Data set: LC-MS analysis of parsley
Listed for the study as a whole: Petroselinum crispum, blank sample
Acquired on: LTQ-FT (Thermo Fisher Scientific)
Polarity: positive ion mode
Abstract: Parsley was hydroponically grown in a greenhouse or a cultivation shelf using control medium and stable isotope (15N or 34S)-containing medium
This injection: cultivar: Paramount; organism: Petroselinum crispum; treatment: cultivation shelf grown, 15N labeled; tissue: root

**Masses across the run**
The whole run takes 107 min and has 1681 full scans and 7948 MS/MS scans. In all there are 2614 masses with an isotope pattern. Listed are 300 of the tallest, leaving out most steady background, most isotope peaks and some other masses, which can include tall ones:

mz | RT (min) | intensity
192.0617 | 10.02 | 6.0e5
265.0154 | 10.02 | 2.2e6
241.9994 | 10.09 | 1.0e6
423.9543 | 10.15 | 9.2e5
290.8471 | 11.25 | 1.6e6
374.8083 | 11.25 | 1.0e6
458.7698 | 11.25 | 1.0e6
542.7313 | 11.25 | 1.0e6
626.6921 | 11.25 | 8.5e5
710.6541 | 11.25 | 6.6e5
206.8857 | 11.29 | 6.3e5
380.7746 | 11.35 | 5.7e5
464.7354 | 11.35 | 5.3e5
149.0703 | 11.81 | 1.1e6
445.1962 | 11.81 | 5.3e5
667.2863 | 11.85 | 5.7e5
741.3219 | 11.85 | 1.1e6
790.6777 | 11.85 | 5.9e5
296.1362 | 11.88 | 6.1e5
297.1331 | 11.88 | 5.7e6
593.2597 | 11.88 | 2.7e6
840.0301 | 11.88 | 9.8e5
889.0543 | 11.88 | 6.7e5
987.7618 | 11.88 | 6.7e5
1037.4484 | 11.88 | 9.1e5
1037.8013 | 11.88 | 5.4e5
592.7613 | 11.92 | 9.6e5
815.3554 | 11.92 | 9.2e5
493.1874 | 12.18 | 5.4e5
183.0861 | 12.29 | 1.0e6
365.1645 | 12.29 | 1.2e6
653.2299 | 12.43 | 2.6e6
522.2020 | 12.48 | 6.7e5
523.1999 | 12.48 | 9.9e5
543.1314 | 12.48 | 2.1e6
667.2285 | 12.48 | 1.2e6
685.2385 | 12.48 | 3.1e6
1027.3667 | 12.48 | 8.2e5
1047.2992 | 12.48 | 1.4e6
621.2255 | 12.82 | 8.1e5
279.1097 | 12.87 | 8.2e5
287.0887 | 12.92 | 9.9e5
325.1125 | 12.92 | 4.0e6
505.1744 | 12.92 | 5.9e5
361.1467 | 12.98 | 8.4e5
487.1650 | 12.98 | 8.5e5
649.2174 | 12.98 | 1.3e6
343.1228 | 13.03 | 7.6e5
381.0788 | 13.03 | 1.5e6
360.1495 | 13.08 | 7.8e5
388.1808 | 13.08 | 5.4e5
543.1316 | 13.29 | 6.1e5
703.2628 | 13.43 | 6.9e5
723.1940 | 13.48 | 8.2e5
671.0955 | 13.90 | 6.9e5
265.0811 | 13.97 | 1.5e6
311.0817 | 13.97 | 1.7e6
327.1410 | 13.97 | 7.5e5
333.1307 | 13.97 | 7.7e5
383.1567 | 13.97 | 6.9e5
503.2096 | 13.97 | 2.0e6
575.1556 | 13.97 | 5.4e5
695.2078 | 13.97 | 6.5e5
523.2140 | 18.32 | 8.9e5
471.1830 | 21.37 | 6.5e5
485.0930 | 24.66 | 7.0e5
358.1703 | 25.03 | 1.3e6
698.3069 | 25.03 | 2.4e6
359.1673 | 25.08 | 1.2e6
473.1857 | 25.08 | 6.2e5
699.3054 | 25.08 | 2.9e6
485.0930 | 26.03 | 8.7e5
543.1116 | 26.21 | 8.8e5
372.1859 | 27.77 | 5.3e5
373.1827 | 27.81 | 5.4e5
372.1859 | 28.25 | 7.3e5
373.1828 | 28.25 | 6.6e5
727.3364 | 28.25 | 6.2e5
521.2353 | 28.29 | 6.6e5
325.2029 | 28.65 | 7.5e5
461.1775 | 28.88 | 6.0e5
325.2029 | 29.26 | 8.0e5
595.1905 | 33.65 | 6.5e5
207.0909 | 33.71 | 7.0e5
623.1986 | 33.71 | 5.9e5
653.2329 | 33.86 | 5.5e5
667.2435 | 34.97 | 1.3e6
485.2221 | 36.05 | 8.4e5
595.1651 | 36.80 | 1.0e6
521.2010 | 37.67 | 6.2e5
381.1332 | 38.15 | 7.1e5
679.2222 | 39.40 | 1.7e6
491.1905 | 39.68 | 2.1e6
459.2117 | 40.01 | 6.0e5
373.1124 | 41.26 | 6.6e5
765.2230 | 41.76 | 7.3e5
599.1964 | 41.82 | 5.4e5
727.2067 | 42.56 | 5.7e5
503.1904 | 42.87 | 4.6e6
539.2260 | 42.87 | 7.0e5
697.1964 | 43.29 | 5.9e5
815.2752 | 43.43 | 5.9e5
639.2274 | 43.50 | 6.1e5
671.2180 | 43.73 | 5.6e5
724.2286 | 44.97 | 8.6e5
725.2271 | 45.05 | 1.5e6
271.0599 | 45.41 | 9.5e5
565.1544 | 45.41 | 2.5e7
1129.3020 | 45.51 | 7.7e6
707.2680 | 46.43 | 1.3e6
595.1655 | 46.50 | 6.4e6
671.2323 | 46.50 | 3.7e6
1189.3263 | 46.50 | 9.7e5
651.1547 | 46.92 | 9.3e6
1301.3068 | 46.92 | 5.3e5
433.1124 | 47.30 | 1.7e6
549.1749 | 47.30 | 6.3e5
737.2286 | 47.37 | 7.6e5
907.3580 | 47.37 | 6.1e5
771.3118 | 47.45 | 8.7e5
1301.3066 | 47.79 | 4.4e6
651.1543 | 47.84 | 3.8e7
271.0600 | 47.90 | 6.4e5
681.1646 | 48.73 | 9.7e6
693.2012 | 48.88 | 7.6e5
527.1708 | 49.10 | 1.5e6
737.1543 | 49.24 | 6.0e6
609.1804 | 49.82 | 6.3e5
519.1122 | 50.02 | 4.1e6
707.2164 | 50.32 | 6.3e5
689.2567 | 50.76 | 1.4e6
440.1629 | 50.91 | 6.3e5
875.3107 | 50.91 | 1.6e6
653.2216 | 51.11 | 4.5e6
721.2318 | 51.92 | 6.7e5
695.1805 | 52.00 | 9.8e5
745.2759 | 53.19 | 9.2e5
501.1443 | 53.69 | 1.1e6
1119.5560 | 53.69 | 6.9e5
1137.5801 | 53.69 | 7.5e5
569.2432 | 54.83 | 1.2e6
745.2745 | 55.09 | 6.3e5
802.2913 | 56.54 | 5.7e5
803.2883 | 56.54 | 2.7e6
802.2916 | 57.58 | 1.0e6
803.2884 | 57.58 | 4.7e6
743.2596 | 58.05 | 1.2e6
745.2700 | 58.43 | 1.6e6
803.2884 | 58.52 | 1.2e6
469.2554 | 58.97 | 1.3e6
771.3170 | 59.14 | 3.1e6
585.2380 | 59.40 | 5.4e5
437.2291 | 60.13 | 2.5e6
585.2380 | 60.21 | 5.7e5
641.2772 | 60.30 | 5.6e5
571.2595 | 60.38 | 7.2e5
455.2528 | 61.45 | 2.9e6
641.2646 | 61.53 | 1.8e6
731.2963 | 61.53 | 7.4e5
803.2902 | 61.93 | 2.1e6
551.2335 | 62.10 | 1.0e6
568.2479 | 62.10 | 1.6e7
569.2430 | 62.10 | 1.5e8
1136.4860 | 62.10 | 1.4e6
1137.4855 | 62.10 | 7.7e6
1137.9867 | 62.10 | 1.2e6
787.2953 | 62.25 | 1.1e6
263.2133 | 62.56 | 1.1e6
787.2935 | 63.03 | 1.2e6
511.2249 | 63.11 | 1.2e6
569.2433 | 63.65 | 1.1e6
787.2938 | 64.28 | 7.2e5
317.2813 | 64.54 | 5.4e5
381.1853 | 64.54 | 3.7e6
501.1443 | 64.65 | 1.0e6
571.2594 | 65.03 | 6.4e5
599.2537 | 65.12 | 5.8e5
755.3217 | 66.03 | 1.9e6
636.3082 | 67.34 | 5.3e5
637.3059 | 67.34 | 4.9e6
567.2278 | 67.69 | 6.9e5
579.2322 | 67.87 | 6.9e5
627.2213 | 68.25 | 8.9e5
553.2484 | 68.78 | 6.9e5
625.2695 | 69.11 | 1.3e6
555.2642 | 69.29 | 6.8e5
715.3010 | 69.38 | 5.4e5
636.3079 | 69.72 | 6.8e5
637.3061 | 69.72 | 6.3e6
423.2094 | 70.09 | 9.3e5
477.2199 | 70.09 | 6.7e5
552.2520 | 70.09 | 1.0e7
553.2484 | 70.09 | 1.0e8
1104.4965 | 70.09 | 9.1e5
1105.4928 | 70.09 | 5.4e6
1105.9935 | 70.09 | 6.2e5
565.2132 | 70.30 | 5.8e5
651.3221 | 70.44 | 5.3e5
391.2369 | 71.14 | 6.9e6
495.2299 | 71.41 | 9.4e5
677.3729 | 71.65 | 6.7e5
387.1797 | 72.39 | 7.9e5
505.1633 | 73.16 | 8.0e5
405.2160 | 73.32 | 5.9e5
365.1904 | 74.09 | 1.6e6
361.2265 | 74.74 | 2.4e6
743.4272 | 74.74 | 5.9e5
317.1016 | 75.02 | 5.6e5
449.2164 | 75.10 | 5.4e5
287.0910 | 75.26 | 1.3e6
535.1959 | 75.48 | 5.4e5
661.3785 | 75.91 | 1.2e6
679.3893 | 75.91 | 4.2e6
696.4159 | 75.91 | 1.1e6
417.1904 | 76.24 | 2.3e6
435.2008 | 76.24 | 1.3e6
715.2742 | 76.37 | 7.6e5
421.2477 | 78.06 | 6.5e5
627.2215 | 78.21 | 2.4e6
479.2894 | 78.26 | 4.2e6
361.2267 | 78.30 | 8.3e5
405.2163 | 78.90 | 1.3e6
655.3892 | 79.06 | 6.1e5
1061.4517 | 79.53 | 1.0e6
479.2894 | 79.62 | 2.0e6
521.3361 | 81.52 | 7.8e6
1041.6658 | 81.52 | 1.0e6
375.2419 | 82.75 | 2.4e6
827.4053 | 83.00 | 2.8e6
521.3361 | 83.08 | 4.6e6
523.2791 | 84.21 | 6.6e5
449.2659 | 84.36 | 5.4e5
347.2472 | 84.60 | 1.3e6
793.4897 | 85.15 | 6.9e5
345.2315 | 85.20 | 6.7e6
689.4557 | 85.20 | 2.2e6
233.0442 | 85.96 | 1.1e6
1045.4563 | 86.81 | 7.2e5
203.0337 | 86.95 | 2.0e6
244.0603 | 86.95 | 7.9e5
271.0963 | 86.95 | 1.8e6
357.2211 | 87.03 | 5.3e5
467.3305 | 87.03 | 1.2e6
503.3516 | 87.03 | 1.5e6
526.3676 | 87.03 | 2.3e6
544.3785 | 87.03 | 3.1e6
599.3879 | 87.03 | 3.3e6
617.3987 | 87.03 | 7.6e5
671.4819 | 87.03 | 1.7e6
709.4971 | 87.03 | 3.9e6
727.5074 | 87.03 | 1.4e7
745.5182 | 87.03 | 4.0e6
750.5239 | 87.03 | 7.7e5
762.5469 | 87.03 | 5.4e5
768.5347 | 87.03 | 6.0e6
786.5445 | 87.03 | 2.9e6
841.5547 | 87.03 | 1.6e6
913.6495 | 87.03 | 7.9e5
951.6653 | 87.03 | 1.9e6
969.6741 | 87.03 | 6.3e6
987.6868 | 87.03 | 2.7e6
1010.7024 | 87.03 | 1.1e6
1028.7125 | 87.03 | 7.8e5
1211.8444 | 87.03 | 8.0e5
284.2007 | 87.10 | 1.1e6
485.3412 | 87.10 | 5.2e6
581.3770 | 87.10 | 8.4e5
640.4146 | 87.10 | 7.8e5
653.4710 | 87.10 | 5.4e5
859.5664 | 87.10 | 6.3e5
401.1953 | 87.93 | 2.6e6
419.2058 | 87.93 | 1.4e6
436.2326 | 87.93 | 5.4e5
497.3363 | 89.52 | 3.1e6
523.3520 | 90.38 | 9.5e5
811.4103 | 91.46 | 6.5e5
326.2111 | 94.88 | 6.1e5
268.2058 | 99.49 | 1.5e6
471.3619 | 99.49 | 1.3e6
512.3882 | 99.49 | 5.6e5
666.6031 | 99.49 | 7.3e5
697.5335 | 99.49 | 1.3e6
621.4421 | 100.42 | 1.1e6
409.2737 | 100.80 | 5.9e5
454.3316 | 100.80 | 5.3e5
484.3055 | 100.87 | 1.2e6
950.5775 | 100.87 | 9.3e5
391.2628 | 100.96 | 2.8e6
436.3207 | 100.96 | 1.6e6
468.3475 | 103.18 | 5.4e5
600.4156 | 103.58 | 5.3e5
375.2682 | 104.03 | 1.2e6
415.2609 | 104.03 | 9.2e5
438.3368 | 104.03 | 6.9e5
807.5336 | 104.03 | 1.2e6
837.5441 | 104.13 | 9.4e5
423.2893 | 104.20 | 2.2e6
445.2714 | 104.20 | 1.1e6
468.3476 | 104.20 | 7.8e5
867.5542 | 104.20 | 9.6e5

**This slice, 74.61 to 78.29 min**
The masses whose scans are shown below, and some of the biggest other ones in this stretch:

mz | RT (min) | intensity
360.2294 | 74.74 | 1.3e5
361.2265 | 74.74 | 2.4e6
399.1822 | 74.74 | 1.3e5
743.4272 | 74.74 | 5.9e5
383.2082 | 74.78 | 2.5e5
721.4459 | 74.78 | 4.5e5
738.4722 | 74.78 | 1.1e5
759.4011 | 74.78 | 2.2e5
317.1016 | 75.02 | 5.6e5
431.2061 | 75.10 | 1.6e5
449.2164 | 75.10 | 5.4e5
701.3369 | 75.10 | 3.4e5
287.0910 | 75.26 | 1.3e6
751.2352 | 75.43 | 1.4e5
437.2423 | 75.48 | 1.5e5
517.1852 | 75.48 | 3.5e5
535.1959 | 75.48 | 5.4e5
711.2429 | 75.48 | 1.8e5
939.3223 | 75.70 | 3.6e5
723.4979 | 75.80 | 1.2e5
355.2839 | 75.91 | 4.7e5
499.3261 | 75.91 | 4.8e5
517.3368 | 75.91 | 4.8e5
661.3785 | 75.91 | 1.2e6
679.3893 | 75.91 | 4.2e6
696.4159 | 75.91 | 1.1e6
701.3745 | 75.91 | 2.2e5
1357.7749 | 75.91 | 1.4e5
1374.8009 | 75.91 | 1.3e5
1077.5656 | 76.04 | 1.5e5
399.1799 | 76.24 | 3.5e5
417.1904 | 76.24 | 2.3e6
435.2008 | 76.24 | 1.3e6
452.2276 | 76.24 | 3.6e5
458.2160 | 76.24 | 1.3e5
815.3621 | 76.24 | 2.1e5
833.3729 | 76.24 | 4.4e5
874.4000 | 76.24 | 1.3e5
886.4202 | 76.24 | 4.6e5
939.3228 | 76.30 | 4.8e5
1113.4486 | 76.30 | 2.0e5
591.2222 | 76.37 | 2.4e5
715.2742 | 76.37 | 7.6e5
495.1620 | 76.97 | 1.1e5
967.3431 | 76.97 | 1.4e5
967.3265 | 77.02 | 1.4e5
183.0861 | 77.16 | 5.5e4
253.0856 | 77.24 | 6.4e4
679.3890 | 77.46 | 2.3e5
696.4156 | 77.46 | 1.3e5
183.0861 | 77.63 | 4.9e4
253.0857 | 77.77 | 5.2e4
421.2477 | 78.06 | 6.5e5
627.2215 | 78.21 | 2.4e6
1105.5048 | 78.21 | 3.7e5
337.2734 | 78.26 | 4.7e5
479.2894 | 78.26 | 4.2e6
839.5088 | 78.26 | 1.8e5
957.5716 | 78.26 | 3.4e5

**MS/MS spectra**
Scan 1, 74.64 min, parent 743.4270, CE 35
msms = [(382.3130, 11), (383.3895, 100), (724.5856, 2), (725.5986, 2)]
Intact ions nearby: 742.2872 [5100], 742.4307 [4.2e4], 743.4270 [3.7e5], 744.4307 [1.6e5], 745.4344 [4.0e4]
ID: No confident match or formula.

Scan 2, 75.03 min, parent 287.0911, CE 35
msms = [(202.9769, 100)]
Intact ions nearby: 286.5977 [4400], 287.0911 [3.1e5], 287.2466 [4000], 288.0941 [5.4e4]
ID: Tentative composition C16H15O5+. This scan alone may not settle the call. Much of the strong signal is not assigned to this ion.

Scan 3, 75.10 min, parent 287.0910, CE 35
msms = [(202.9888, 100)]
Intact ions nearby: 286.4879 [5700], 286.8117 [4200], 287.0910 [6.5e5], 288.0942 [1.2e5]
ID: Tentative composition C16H15O5+. This scan alone may not settle the call. Much of the strong signal is not assigned to this ion.

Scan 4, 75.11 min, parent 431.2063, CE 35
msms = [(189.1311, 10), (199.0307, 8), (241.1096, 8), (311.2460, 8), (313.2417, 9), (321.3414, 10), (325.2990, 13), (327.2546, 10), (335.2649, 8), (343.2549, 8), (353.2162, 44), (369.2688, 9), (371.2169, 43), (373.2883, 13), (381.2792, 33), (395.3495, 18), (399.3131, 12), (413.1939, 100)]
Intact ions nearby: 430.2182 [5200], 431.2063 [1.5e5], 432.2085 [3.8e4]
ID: Tentative composition C24H31O7+. Much of the strong signal is not assigned to this ion.

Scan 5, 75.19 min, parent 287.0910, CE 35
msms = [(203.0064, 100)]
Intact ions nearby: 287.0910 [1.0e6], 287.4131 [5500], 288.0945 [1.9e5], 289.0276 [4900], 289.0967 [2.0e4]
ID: Tentative composition C16H15O5+. This scan alone may not settle the call. Much of the strong signal is not assigned to this ion.

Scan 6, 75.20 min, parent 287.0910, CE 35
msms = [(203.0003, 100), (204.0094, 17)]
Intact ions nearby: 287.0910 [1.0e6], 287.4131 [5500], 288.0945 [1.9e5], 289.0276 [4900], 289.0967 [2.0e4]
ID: Tentative composition C16H15O5+. This scan alone may not settle the call. Much of the strong signal is not assigned to this ion.

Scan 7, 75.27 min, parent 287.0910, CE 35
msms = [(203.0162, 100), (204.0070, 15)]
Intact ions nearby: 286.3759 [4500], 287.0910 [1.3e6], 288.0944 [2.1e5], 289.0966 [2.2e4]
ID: Tentative composition C16H15O5+. This scan alone may not settle the call. Much of the strong signal is not assigned to this ion.

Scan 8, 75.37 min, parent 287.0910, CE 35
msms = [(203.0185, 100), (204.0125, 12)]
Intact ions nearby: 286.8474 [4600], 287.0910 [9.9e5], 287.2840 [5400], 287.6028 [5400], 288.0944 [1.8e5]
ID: Tentative composition C16H15O5+. This scan alone may not settle the call. Much of the strong signal is not assigned to this ion.

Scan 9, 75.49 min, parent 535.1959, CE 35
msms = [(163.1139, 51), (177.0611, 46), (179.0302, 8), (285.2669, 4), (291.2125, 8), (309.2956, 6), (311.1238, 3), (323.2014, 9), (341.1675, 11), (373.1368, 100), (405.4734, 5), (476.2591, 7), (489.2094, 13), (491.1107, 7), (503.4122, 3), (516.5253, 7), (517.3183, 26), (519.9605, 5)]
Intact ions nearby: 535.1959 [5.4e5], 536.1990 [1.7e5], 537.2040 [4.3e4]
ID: Formula candidates: C29H29F2N4O2S+, score 0.20; C26H30F3N4O3S+, score 0.18.

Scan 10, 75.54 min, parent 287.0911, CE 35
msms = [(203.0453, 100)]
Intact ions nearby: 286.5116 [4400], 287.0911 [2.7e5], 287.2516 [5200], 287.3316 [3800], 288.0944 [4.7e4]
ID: Tentative composition C16H15O5+. This scan alone may not settle the call. Much of the strong signal is not assigned to this ion.

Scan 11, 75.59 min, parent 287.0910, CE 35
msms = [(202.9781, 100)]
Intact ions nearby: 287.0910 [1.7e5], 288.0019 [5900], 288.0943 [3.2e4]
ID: Tentative composition C16H15O5+. This scan alone may not settle the call. Much of the strong signal is not assigned to this ion.

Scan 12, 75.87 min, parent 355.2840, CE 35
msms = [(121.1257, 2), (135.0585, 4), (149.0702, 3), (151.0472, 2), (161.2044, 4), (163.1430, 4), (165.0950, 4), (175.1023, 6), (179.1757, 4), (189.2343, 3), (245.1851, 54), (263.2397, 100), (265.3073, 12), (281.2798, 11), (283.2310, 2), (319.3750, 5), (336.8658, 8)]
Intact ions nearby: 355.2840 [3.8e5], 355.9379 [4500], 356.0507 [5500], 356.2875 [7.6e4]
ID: Tentative composition C21H39O4+. Much of the strong signal is not assigned to this ion.

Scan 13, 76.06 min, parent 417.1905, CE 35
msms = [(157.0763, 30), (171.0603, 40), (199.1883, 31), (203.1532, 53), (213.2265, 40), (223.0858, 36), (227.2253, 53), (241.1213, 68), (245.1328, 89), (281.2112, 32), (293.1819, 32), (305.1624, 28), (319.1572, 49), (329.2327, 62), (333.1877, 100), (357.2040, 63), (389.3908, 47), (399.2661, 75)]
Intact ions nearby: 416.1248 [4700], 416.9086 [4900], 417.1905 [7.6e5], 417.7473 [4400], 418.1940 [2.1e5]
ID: Low-mass fragments fit 157.0763 C10H9N2+.

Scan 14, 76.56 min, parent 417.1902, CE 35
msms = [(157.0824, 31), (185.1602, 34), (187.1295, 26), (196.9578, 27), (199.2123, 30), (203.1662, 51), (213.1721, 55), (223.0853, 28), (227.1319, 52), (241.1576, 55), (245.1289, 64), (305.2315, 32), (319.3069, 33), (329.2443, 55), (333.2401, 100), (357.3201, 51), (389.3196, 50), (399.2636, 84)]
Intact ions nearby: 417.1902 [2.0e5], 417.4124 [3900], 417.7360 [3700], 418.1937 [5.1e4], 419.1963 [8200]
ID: Losses from the precursor: C6H8O6 to 241.1576.

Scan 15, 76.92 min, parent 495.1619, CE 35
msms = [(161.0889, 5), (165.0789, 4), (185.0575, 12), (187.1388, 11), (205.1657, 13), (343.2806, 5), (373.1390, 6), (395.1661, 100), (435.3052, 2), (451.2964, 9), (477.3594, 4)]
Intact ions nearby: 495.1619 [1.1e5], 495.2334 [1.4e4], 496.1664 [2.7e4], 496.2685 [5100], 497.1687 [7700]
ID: Unassigned.

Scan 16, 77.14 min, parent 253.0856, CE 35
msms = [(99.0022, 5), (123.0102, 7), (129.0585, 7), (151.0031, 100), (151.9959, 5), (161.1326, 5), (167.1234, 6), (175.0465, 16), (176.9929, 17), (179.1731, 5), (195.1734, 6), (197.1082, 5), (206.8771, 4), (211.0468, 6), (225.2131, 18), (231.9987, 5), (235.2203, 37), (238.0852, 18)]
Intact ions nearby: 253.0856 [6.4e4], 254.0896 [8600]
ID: Tentative composition C16H13O3+. This scan alone may not settle the call. Much of the strong signal is not assigned to this ion.

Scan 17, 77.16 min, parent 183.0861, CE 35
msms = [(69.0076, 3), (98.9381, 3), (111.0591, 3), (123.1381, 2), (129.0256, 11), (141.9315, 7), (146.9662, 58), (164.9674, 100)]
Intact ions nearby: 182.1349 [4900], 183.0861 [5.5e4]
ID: Tentative composition C6H15O6+. Much of the strong signal is not assigned to this ion.

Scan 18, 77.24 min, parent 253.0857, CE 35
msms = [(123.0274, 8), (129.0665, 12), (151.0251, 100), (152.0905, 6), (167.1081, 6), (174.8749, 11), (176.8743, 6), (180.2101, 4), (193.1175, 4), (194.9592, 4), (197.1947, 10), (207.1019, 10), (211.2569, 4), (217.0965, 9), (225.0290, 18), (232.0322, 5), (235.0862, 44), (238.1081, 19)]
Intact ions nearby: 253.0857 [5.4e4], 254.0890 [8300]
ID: Tentative composition C16H13O3+. This scan alone may not settle the call. Much of the strong signal is not assigned to this ion.

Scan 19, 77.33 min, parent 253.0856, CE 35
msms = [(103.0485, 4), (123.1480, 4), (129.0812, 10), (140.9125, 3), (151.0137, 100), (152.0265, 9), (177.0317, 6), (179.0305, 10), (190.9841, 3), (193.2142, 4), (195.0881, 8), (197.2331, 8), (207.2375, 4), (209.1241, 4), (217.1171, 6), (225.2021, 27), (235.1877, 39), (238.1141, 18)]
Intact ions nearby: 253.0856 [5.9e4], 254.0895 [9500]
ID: Tentative composition C16H13O3+. This scan alone may not settle the call. Much of the strong signal is not assigned to this ion.

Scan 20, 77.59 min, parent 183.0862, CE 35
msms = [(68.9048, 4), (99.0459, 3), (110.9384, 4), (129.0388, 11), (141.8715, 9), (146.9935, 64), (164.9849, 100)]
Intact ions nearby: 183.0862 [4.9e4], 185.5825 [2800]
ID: Tentative composition C6H15O6+. This scan alone may not settle the call. Much of the strong signal is not assigned to this ion.

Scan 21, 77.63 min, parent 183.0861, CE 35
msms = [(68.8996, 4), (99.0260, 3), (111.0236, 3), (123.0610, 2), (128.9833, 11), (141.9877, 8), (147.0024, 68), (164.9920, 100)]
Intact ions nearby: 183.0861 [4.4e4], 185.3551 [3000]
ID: Tentative composition C6H15O6+. This scan alone may not settle the call. Much of the strong signal is not assigned to this ion.

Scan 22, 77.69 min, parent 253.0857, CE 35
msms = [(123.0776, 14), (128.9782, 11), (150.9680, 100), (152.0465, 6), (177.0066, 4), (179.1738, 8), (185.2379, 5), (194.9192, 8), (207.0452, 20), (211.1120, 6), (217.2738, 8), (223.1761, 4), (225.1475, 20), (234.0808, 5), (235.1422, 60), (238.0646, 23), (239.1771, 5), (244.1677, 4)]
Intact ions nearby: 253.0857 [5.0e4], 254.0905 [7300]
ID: Tentative composition C16H13O3+. This scan alone may not settle the call. Much of the strong signal is not assigned to this ion.

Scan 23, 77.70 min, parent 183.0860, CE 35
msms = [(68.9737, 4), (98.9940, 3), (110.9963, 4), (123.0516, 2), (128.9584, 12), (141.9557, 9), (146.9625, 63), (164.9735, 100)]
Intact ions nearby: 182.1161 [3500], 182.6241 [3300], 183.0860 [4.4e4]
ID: Tentative composition C6H15O6+. This scan alone may not settle the call. Much of the strong signal is not assigned to this ion.

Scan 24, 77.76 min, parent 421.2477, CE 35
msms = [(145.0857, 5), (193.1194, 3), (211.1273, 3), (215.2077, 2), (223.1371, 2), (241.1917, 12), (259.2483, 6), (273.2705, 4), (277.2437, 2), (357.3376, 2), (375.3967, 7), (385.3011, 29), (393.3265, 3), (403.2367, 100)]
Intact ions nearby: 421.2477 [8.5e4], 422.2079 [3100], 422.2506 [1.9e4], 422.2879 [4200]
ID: Losses from the precursor: H2O to 403.2367. Formula candidates: C18H37N4O5S+, score 0.08.

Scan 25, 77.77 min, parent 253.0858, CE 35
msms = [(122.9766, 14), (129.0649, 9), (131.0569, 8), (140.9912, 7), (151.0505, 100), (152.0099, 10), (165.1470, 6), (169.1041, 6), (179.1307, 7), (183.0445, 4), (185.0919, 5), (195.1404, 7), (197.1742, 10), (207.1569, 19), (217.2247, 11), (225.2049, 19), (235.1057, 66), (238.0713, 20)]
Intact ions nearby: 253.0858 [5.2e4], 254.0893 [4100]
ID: Tentative composition C16H13O3+. This scan alone may not settle the call. Much of the strong signal is not assigned to this ion.

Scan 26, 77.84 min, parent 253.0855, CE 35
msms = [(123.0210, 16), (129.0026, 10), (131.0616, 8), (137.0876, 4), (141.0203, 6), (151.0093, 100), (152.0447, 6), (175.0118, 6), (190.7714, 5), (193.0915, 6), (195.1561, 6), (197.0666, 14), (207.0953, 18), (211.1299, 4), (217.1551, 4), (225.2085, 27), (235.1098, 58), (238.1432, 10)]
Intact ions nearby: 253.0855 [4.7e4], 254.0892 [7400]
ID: Tentative composition C16H13O3+. This scan alone may not settle the call. Much of the strong signal is not assigned to this ion.

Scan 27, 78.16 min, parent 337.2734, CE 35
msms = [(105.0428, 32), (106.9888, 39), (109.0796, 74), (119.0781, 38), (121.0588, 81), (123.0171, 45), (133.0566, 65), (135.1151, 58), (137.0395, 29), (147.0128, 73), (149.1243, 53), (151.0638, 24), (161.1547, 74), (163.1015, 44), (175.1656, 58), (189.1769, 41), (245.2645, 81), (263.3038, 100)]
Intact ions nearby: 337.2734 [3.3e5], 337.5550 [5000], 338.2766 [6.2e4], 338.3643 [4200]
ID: Tentative composition C21H37O3+. Much of the strong signal is not assigned to this ion.

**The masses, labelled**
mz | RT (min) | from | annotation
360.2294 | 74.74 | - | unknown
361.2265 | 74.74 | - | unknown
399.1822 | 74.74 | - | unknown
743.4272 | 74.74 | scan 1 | unknown
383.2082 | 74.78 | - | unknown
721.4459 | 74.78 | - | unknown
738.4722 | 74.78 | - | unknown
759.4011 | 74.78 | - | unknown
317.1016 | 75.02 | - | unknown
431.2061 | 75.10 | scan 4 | tentatively C24H31O7+ (the spectrum may be mixed)
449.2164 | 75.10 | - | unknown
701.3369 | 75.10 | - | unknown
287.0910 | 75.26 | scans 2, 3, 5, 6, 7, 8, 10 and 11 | tentatively C16H15O5+ (the spectrum may be mixed)
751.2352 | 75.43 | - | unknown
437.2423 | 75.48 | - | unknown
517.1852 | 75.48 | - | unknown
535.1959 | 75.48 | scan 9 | unknown
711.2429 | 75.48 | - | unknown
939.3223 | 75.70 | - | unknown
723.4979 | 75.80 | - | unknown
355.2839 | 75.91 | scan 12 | tentatively C21H39O4+ (the spectrum may be mixed)
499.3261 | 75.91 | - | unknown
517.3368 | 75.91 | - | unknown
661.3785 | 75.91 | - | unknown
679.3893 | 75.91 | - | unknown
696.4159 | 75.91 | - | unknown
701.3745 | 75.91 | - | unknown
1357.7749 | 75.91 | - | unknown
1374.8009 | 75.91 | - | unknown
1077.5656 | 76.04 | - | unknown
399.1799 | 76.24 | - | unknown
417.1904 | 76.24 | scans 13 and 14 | unknown
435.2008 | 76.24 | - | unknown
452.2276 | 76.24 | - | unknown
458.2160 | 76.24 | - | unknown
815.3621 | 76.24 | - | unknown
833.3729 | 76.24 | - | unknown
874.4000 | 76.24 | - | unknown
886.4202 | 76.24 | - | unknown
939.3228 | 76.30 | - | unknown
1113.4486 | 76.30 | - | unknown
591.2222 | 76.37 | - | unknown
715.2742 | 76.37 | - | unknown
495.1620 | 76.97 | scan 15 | unknown
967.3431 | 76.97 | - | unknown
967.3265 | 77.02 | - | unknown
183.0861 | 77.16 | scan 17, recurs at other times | tentatively C6H15O6+ (the spectrum may be mixed) (perhaps background, or a peak's tail)
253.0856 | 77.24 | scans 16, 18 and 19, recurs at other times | tentatively C16H13O3+ (the spectrum may be mixed) (perhaps background, or a peak's tail)
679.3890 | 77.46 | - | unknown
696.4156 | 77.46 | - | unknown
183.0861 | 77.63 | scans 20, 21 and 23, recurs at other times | tentatively C6H15O6+ (the spectrum may be mixed) (perhaps background, or a peak's tail)
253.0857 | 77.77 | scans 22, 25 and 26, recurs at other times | tentatively C16H13O3+ (the spectrum may be mixed) (perhaps background, or a peak's tail)
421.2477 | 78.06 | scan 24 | unknown
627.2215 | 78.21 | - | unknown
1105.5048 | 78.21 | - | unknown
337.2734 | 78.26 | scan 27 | tentatively C21H37O3+ (the spectrum may be mixed)
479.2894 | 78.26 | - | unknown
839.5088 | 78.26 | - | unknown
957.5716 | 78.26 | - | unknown